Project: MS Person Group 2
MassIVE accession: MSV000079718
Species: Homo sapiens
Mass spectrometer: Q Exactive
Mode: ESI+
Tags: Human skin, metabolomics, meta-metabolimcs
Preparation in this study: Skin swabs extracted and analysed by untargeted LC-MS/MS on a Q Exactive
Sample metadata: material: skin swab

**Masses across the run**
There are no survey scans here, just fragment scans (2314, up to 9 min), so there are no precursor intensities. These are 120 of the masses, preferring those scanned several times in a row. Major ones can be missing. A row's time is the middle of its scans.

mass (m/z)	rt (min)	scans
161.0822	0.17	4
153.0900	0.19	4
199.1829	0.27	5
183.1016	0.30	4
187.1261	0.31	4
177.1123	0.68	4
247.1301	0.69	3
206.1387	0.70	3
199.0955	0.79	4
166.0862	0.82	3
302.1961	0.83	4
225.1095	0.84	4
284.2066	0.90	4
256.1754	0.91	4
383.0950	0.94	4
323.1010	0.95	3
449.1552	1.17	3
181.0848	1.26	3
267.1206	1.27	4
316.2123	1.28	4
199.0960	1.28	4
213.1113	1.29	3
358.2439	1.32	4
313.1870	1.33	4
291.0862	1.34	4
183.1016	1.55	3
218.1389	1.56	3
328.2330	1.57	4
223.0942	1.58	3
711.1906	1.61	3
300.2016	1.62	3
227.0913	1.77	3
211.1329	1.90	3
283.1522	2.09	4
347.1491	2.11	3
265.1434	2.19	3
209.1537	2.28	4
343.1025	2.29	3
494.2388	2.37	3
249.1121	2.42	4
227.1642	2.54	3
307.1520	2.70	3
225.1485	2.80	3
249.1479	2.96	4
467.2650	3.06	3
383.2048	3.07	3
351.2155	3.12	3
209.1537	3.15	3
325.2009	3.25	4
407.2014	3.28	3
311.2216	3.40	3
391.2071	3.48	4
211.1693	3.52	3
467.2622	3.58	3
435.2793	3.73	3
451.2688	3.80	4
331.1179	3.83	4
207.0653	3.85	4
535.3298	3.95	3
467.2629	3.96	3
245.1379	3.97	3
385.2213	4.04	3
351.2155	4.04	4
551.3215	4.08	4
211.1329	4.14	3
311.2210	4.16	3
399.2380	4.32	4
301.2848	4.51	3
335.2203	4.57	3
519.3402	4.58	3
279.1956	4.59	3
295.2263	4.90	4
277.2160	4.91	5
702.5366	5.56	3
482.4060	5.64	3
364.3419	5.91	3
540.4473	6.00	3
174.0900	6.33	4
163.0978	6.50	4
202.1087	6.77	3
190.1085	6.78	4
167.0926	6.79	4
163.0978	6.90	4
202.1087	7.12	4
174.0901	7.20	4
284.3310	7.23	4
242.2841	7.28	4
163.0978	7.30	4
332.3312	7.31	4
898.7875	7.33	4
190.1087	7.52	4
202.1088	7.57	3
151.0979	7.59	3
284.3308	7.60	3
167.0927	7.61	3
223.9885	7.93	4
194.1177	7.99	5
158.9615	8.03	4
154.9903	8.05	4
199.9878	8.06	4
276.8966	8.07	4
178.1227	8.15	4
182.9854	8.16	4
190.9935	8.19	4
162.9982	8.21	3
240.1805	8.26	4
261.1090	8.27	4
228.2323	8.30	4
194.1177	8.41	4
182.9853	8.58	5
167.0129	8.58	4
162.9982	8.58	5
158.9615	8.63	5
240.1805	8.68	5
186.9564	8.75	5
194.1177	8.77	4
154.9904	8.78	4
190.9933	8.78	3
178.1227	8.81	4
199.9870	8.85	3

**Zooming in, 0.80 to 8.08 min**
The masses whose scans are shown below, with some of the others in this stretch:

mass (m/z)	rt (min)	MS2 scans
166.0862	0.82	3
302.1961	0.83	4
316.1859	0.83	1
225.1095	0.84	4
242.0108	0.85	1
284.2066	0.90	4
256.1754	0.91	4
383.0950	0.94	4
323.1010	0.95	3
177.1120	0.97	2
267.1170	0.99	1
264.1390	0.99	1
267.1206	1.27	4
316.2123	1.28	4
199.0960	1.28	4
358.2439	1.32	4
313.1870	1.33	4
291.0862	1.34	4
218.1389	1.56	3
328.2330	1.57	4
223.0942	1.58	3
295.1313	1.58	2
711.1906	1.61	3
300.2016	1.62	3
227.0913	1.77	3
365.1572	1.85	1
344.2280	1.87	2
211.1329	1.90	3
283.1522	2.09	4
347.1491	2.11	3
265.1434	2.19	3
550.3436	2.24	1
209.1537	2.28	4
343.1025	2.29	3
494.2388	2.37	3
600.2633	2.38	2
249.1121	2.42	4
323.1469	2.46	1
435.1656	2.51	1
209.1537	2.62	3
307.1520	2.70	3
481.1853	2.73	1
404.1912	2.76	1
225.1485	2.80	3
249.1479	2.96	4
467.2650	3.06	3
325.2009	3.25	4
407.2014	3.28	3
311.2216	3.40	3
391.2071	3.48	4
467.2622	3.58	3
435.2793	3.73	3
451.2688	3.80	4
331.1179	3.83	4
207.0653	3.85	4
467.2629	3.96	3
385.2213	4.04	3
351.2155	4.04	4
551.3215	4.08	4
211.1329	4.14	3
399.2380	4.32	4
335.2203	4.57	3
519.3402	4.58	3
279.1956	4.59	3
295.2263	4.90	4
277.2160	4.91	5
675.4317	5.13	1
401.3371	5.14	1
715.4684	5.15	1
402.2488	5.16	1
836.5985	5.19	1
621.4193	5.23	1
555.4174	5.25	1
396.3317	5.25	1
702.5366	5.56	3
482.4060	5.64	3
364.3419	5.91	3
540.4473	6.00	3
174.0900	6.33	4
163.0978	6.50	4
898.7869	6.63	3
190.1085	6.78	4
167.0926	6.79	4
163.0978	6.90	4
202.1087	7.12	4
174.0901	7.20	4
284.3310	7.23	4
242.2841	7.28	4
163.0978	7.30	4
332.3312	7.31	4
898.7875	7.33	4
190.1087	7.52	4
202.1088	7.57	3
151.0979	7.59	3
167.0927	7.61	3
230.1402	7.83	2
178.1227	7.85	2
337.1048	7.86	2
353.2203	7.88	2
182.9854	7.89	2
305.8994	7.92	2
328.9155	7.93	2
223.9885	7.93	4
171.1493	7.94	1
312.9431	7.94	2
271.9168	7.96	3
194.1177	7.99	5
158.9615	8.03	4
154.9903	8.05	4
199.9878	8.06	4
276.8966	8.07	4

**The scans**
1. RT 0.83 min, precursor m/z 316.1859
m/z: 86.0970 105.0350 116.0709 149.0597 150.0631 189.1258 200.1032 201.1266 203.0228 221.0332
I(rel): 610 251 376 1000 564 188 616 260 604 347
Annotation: Small ions: 116.0709 C5H10NO2+, 86.0970 C5H12N+.

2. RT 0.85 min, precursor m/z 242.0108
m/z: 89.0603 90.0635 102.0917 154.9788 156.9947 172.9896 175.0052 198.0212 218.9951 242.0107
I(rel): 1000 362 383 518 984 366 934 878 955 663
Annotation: Likely iron adduct ion: FeC8H12NO4+. (p = 0.73)

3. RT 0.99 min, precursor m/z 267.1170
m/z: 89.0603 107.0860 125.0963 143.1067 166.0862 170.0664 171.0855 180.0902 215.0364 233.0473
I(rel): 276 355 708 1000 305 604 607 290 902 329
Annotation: Small ions: 107.0860 C8H11+, 89.0603 C4H9O2+.

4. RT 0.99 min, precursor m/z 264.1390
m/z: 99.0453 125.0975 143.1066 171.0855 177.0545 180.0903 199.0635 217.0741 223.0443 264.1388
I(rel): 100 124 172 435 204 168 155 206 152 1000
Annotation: Small ions: 143.1066 C8H15O2+.

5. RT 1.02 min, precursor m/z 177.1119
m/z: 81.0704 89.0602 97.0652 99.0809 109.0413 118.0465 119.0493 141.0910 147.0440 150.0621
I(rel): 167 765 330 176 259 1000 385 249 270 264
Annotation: The ion at 89.0602 would be the monomer if this is a proton-bound dimer. Mass differences fit 2 H2O to 141.0910. Small ions: 99.0809 C6H11O+, 89.0602 C4H9O2+.

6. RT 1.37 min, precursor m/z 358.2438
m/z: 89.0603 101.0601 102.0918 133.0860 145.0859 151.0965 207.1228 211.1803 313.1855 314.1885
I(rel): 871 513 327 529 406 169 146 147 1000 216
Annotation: Mass differences fit C2H7N to 313.1855. Best ion formula, uncertain: C15H36NO8+. This scan alone may not settle the call. (p = 0.81)

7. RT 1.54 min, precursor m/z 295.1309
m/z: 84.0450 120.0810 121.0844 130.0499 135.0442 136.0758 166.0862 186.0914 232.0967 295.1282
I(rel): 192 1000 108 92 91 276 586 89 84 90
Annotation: Small ions: 136.0758 C8H10NO+, 130.0499 C5H8NO3+, 120.0810 C8H10N+, 84.0450 C4H6NO+. Candidate ion formulas, none certain: C11H23N2O5S+ 0.24.

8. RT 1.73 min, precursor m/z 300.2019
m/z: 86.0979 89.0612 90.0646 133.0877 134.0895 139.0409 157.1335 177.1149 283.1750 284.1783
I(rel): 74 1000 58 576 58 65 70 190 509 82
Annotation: Mass differences fit NH3 to 283.1750. Ion formula C12H30NO7+; adduct and structure open. Another ion of the same compound would help confirm this. Much of the strong signal is not assigned to this ion.

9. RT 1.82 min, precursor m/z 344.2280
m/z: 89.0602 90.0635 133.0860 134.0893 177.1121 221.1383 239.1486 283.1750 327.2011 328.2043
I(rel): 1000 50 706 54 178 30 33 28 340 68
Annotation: Fragments: 133.0860 C6H13O3+, 89.0602 C4H9O2+. [M+NH4]+ of C14H30O8: heptaethylene glycol, OCCOCCOCCOCCOCCOCCOCCO. (p = 0.96). Class: Organooxygen compounds.
Chance of each structure for C14H30O8 [M+NH4]+:
  heptaethylene glycol, OCCOCCOCCOCCOCCOCCOCCO: 0.96
  not listed: 0.04

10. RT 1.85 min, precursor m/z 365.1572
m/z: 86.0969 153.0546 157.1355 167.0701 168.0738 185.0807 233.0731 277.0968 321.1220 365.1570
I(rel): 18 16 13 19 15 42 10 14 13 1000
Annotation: Appears at about the same time as scan 9, and the two masses fit one molecule, C14H30O8, as [M+NH4]+ there and [M+K]+ here. Going by this scan only: Small ions: 153.0546 C8H9O3+, 86.0969 C5H12N+.

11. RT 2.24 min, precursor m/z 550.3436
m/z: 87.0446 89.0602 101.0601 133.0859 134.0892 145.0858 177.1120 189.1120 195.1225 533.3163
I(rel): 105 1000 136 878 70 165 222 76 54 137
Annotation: Mass differences fit NH3 to 533.3163. Assigned product ions: 177.1120 C8H17O4+, 133.0859 C6H13O3+, 89.0602 C4H9O2+. Tentatively OCCOCCOCCOCC(COCCOCCO)(COCCOCCO)COCCOCCO or a related isomer (C23H48O13, [M+NH4]+). (p = 0.51)

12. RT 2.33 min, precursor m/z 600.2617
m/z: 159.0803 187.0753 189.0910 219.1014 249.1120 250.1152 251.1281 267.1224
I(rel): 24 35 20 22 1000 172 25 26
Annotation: Candidate ion formulas, none certain: C23H42N3O15+ 0.59. Top candidate: [M+H]+ of C23H41N3O15.

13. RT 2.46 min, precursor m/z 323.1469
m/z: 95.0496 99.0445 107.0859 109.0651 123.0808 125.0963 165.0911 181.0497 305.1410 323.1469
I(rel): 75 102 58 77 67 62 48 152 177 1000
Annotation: Fragments: 181.0497 C9H9O4+, 109.0651 C7H9O+, 99.0445 C5H7O2+, 95.0496 C6H7O+. C15H24NaO6+; most likely C15H24O6 as [M+Na]+. No structure assigned. (p = 0.85)

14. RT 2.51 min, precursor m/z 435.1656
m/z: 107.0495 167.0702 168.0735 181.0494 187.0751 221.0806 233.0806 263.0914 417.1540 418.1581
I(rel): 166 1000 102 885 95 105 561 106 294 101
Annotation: Mass differences fit H2O to 417.1540. Tentatively Ciwujiatone, COc1cc(C(=O)C2COC(c3cc(OC)c(O)c(OC)c3)C2CO)cc(OC)c1O or a related isomer (C22H26O9, [M+H]+). (p = 0.52). Class: Furanoid lignans.
Chance of each structure for C22H26O9 [M+H]+:
  Ciwujiatone, COc1cc(C(=O)C2COC(c3cc(OC)c(O)c(OC)c3)C2CO)cc(OC)c1O: 0.30
  not listed: 0.70

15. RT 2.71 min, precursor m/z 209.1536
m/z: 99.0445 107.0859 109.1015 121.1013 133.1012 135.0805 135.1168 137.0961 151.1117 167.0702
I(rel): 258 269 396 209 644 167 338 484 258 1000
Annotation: Fragments: 137.0961 C9H13O+, 133.1012 C10H13+, 109.1015 C8H13+. Ion formula C13H21O2+; adduct and structure open. (p = 1.00)

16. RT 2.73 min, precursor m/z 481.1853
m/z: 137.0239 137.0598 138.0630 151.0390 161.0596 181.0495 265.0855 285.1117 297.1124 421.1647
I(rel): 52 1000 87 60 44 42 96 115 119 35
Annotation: Assigned ions: 297.1124 C18H17O4+, 285.1117 C17H17O4+, 265.0855 C17H13O3+, 137.0598 C8H9O2+. C27H29O8+; most likely C27H28O8 as [M+H]+. No structure assigned. (p = 0.77)

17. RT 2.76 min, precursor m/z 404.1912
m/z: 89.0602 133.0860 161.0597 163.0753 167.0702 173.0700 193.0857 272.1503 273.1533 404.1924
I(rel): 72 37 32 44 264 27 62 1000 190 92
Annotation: Mass differences fit C5H8O4 to 272.1503. Fragment formulas: 193.0857 C11H13O3+, 167.0702 C9H11O3+, 163.0753 C10H11O2+. C19H26N5O5+; most likely C19H25N5O5 as [M+H]+. No structure assigned. (p = 0.85).
Chance of each structure for C19H25N5O5 [M+H]+:
  CCCCCC(=O)Cc1cnc2c3ncn(C4OC(CO)C(O)C4O)c3ncn12 (in silico): 0.18
  Nc1nc(C#CCCCC2(O)CCC2)nc2c1ncn2C1OC(CO)C(O)C1O: 0.03
  not listed: 0.79

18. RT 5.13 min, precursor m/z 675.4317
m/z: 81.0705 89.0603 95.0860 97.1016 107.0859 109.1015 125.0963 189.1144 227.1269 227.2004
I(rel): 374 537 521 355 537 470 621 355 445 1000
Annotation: Candidate ion formulas, none certain: C35H63O12+ 0.65. Top candidate: [M+H]+ of C35H62O12. Under C35H63O12+: fragments: 227.2004 C14H27O2+, 89.0603 C4H9O2+.

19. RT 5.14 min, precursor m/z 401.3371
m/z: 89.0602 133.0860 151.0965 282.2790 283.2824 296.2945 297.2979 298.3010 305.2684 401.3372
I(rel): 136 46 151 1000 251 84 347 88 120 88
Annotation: Peaks explained: 282.2790 C18H36NO+, 151.0965 C6H15O4+. Best ion formula, uncertain: C22H45N2O4+. (p = 0.66).
Chance of each structure for C22H44N2O4 [M+H]+:
  CCCCCCCCCCCCCCCC(=O)NCCN(CCO)CC(=O)O: 0.45
  not listed: 0.55

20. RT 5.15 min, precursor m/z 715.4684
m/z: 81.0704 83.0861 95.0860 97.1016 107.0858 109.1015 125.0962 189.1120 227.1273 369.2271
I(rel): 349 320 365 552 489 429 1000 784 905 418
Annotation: Small ions: 109.1015 C8H13+, 107.0858 C8H11+, 97.1016 C7H13+, 95.0860 C7H11+, 81.0704 C6H9+.

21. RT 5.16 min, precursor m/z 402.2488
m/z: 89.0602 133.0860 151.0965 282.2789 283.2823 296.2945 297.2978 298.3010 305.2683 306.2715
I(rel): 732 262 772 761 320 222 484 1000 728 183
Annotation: Small ions: 133.0860 C6H13O3+, 89.0602 C4H9O2+.

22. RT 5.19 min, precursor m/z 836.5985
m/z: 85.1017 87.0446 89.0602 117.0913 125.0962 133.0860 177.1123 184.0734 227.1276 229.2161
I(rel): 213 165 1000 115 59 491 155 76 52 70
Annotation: Peaks explained: 133.0860 C6H13O3+, 89.0602 C4H9O2+. Tentatively CCCCCCCCCCOCCOCCOCCOCCOCCOCCOCCOCCOCCOCCOCCOCCOCCOCCOCCO or a related isomer (C40H82O16, [M+NH4]+). (p = 0.52). Class: Organooxygen compounds.
Chance of each structure for C40H82O16 [M+NH4]+:
  CCCCCCCCCCOCCOCCOCCOCCOCCOCCOCCOCCOCCOCCOCCOCCOCCOCCOCCO: 0.43
  not listed: 0.57

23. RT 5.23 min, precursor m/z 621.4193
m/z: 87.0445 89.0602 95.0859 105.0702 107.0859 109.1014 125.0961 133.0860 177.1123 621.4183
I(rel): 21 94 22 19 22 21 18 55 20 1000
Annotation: C30H62NaO11+; most likely C30H62O11 as [M+Na]+. No structure assigned. Another ion of the same compound would help confirm this. (p = 0.84)

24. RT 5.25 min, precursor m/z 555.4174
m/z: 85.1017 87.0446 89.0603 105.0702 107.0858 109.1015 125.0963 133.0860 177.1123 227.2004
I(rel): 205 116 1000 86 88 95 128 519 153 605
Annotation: Small ions: 133.0860 C6H13O3+, 109.1015 C8H13+, 89.0603 C4H9O2+, 87.0446 C4H7O2+, 85.1017 C6H13+.

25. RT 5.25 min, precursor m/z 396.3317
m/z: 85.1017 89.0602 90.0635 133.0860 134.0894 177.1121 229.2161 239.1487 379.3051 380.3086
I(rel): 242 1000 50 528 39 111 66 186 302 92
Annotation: Mass differences fit NH3 to 379.3051. Fragments: 379.3051 C20H43O6+, 133.0860 C6H13O3+, 89.0602 C4H9O2+, 85.1017 C6H13+. Tentatively 2-[2-[2-[2-(2-decoxyethoxy)ethoxy]ethoxy]ethoxy]ethanol, CCCCCCCCCCOCCOCCOCCOCCOCCO or a related isomer (C20H42O6, [M+NH4]+). (p = 0.51) Class: Organooxygen compounds.

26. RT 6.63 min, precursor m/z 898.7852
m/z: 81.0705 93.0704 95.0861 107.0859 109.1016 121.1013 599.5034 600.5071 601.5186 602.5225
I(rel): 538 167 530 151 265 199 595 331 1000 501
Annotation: Assigned ions: 601.5186 C39H69O4+, 599.5034 C39H67O4+, 95.0861 C7H11+, 81.0705 C6H9+. [M+NH4]+ of TG 54:5, C57H100O6 (rule-based lipid annotation). Only the total of carbons and double bonds is known.

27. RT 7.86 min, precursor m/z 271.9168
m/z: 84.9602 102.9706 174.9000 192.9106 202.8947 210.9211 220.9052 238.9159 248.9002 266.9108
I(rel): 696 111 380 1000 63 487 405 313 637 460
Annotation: Likely inorganic or metal-containing ion. (p = 0.80)

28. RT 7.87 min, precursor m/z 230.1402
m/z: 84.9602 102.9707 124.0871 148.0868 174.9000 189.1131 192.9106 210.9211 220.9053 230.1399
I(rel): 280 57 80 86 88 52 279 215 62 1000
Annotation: Best ion formula, uncertain: C12H16N5+.

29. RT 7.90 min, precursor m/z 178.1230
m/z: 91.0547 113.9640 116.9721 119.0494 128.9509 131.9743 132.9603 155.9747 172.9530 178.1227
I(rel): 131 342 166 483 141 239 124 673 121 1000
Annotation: Mass differences fit C3H9N to 119.0494. Assigned ions: 119.0494 C8H7O+, 91.0547 C7H7+. Best ion formula, uncertain: C11H16NO+. Much of the strong signal is not assigned to this ion.

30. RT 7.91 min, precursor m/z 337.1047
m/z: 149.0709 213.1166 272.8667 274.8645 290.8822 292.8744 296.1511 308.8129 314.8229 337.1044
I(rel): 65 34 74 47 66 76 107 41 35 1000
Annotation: Ion formula C18H18NaO5+; adduct and structure open. This scan alone may not settle the call.

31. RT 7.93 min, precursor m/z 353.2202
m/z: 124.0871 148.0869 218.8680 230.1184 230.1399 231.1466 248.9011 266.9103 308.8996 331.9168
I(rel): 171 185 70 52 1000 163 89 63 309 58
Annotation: Likely magnesium adduct ion: MgC13H35N3O4S+. (p = 0.71)

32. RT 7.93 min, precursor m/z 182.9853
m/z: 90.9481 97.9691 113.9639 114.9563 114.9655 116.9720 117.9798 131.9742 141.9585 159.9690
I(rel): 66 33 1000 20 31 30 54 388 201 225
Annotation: Likely inorganic or metal-containing ion. (p = 0.80)

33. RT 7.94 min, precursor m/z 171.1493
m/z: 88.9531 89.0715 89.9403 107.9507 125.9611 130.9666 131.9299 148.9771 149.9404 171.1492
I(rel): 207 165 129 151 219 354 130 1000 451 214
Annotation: Best ion formula, uncertain: C9H19N2O+. This spectrum alone may not be enough to confirm it. Much of the strong signal is not assigned to this ion.

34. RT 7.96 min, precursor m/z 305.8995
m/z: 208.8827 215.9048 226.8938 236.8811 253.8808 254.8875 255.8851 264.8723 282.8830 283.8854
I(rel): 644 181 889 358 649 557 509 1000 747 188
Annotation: Likely inorganic or metal-containing ion. (p = 0.80)

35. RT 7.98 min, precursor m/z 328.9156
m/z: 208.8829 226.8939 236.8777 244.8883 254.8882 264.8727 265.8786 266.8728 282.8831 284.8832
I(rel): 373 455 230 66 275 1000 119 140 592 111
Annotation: Likely inorganic or metal-containing ion. (p = 0.80)

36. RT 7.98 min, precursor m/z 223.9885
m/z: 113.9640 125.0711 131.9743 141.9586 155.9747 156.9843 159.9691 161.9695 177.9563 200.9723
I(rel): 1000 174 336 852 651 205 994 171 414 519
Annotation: Likely inorganic or metal-containing ion. (p = 0.80)

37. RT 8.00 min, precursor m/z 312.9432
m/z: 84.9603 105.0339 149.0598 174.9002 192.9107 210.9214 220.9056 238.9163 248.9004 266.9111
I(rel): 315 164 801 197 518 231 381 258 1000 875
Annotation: Likely inorganic or metal-containing ion. (p = 0.80)

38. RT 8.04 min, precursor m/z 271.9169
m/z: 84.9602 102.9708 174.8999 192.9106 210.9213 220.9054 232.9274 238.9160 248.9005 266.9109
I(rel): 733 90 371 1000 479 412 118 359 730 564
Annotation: Likely inorganic or metal-containing ion. (p = 0.80)

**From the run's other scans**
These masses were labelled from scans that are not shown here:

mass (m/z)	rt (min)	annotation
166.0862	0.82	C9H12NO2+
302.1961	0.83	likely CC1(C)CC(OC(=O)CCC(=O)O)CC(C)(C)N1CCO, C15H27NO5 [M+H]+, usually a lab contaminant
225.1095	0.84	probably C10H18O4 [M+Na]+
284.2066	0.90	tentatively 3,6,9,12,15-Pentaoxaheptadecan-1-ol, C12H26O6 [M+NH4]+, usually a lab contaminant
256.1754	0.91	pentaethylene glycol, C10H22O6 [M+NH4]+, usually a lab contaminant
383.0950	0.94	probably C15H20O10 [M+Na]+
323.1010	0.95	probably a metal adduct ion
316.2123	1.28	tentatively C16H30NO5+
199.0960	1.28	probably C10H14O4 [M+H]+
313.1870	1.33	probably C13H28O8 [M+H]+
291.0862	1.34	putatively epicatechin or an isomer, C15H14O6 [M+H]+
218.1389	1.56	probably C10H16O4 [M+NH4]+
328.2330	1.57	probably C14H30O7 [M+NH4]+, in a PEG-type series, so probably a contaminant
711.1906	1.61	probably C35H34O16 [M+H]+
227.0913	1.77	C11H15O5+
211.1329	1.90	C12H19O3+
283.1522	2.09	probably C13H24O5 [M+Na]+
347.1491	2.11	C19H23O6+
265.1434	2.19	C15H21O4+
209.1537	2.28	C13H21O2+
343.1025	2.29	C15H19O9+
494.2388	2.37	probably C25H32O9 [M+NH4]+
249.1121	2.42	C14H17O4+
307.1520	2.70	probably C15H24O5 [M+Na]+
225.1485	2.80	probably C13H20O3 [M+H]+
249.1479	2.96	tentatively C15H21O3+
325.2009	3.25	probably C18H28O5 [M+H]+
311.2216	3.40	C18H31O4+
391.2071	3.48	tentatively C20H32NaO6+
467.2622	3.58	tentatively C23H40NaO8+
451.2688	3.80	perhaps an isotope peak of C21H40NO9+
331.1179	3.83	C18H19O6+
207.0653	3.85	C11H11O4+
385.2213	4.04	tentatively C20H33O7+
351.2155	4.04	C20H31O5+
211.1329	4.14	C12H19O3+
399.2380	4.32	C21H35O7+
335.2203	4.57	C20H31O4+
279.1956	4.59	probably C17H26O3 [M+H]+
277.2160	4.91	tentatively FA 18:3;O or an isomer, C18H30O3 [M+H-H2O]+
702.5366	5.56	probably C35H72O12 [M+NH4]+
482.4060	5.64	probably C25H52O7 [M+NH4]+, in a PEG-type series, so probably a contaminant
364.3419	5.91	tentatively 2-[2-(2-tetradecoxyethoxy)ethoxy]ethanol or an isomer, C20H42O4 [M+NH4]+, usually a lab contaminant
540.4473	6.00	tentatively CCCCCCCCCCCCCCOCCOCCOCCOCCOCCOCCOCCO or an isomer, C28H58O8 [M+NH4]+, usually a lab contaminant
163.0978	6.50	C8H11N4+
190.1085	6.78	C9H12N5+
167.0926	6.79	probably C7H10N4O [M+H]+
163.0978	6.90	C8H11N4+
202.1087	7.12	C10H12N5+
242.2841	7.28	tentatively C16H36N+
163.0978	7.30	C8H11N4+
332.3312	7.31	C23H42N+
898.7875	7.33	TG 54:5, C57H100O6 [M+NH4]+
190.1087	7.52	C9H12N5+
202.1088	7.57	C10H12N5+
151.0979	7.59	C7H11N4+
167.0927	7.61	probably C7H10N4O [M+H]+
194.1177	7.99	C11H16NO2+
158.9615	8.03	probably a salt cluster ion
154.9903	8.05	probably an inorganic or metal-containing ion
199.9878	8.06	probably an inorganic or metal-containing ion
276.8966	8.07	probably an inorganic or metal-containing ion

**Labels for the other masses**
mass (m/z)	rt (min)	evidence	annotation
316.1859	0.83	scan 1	unknown
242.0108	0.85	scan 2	probably an iron adduct ion
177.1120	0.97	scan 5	unknown
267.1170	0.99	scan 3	unknown
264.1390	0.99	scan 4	unknown
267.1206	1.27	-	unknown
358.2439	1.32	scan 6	tentatively C15H36NO8+
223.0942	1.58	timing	probably [M+Na]+ of the molecule that gives 218.1389 (C10H16O4)
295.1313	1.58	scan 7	unknown
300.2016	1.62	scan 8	probably C12H30NO7+ (the spectrum may be mixed)
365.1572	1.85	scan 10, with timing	probably [M+K]+ of the molecule that gives 344.2280 (heptaethylene glycol), usually a lab contaminant
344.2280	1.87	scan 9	heptaethylene glycol, C14H30O8 [M+NH4]+, usually a lab contaminant
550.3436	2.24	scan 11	tentatively OCCOCCOCCOCC(COCCOCCO)(COCCOCCO)COCCOCCO or an isomer, C23H48O13 [M+NH4]+, usually a lab contaminant
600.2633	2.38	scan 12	unknown
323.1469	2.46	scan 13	probably C15H24O6 [M+Na]+
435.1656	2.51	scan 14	tentatively Ciwujiatone or an isomer, C22H26O9 [M+H]+
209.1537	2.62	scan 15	C13H21O2+
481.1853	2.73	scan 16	probably C27H28O8 [M+H]+
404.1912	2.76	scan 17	probably C19H25N5O5 [M+H]+
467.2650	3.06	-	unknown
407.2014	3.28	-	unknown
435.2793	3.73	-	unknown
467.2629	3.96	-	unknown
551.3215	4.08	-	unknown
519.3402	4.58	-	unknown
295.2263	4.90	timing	probably [M+H]+ of the molecule that gives 277.2160 (tentatively FA 18:3;O or an isomer)
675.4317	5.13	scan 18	unknown
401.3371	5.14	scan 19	tentatively C22H45N2O4+
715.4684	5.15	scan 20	unknown
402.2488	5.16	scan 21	unknown
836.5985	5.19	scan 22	tentatively CCCCCCCCCCOCCOCCOCCOCCOCCOCCOCCOCCOCCOCCOCCOCCOCCOCCOCCO or an isomer, C40H82O16 [M+NH4]+, usually a lab contaminant
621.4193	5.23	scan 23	probably C30H62O11 [M+Na]+
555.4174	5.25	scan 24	unknown
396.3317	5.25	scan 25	tentatively 2-[2-[2-[2-(2-decoxyethoxy)ethoxy]ethoxy]ethoxy]ethanol or an isomer, C20H42O6 [M+NH4]+, usually a lab contaminant
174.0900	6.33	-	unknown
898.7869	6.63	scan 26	TG 54:5, C57H100O6 [M+NH4]+
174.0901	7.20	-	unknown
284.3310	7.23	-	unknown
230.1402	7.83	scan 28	tentatively C12H16N5+
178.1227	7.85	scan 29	tentatively C11H16NO+ (the spectrum may be mixed)
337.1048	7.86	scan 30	probably C18H18NaO5+
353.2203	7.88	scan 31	probably a magnesium adduct ion
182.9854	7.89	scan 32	probably an inorganic or metal-containing ion
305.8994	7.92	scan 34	probably an inorganic or metal-containing ion
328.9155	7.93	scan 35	probably an inorganic or metal-containing ion
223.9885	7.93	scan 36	probably an inorganic or metal-containing ion
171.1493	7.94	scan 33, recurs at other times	tentatively C9H19N2O+ (the spectrum may be mixed) (perhaps background, or a peak's tail)
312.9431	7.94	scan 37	probably an inorganic or metal-containing ion
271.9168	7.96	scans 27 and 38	probably an inorganic or metal-containing ion

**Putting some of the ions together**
- At 1.56 min, 2 masses probably come from one molecule, C10H16O4: 218.1389 [M+NH4]+ and 223.0942 [M+Na]+.
- At 1.87 min, 2 masses probably come from one molecule, heptaethylene glycol (C14H30O8), usually a lab contaminant: 344.2280 [M+NH4]+ and 365.1572 [M+K]+.
- At 4.91 min, 2 masses probably come from one molecule, tentatively FA 18:3;O or an isomer (C18H30O3): 277.2160 [M+H-H2O]+ and 295.2263 [M+H]+.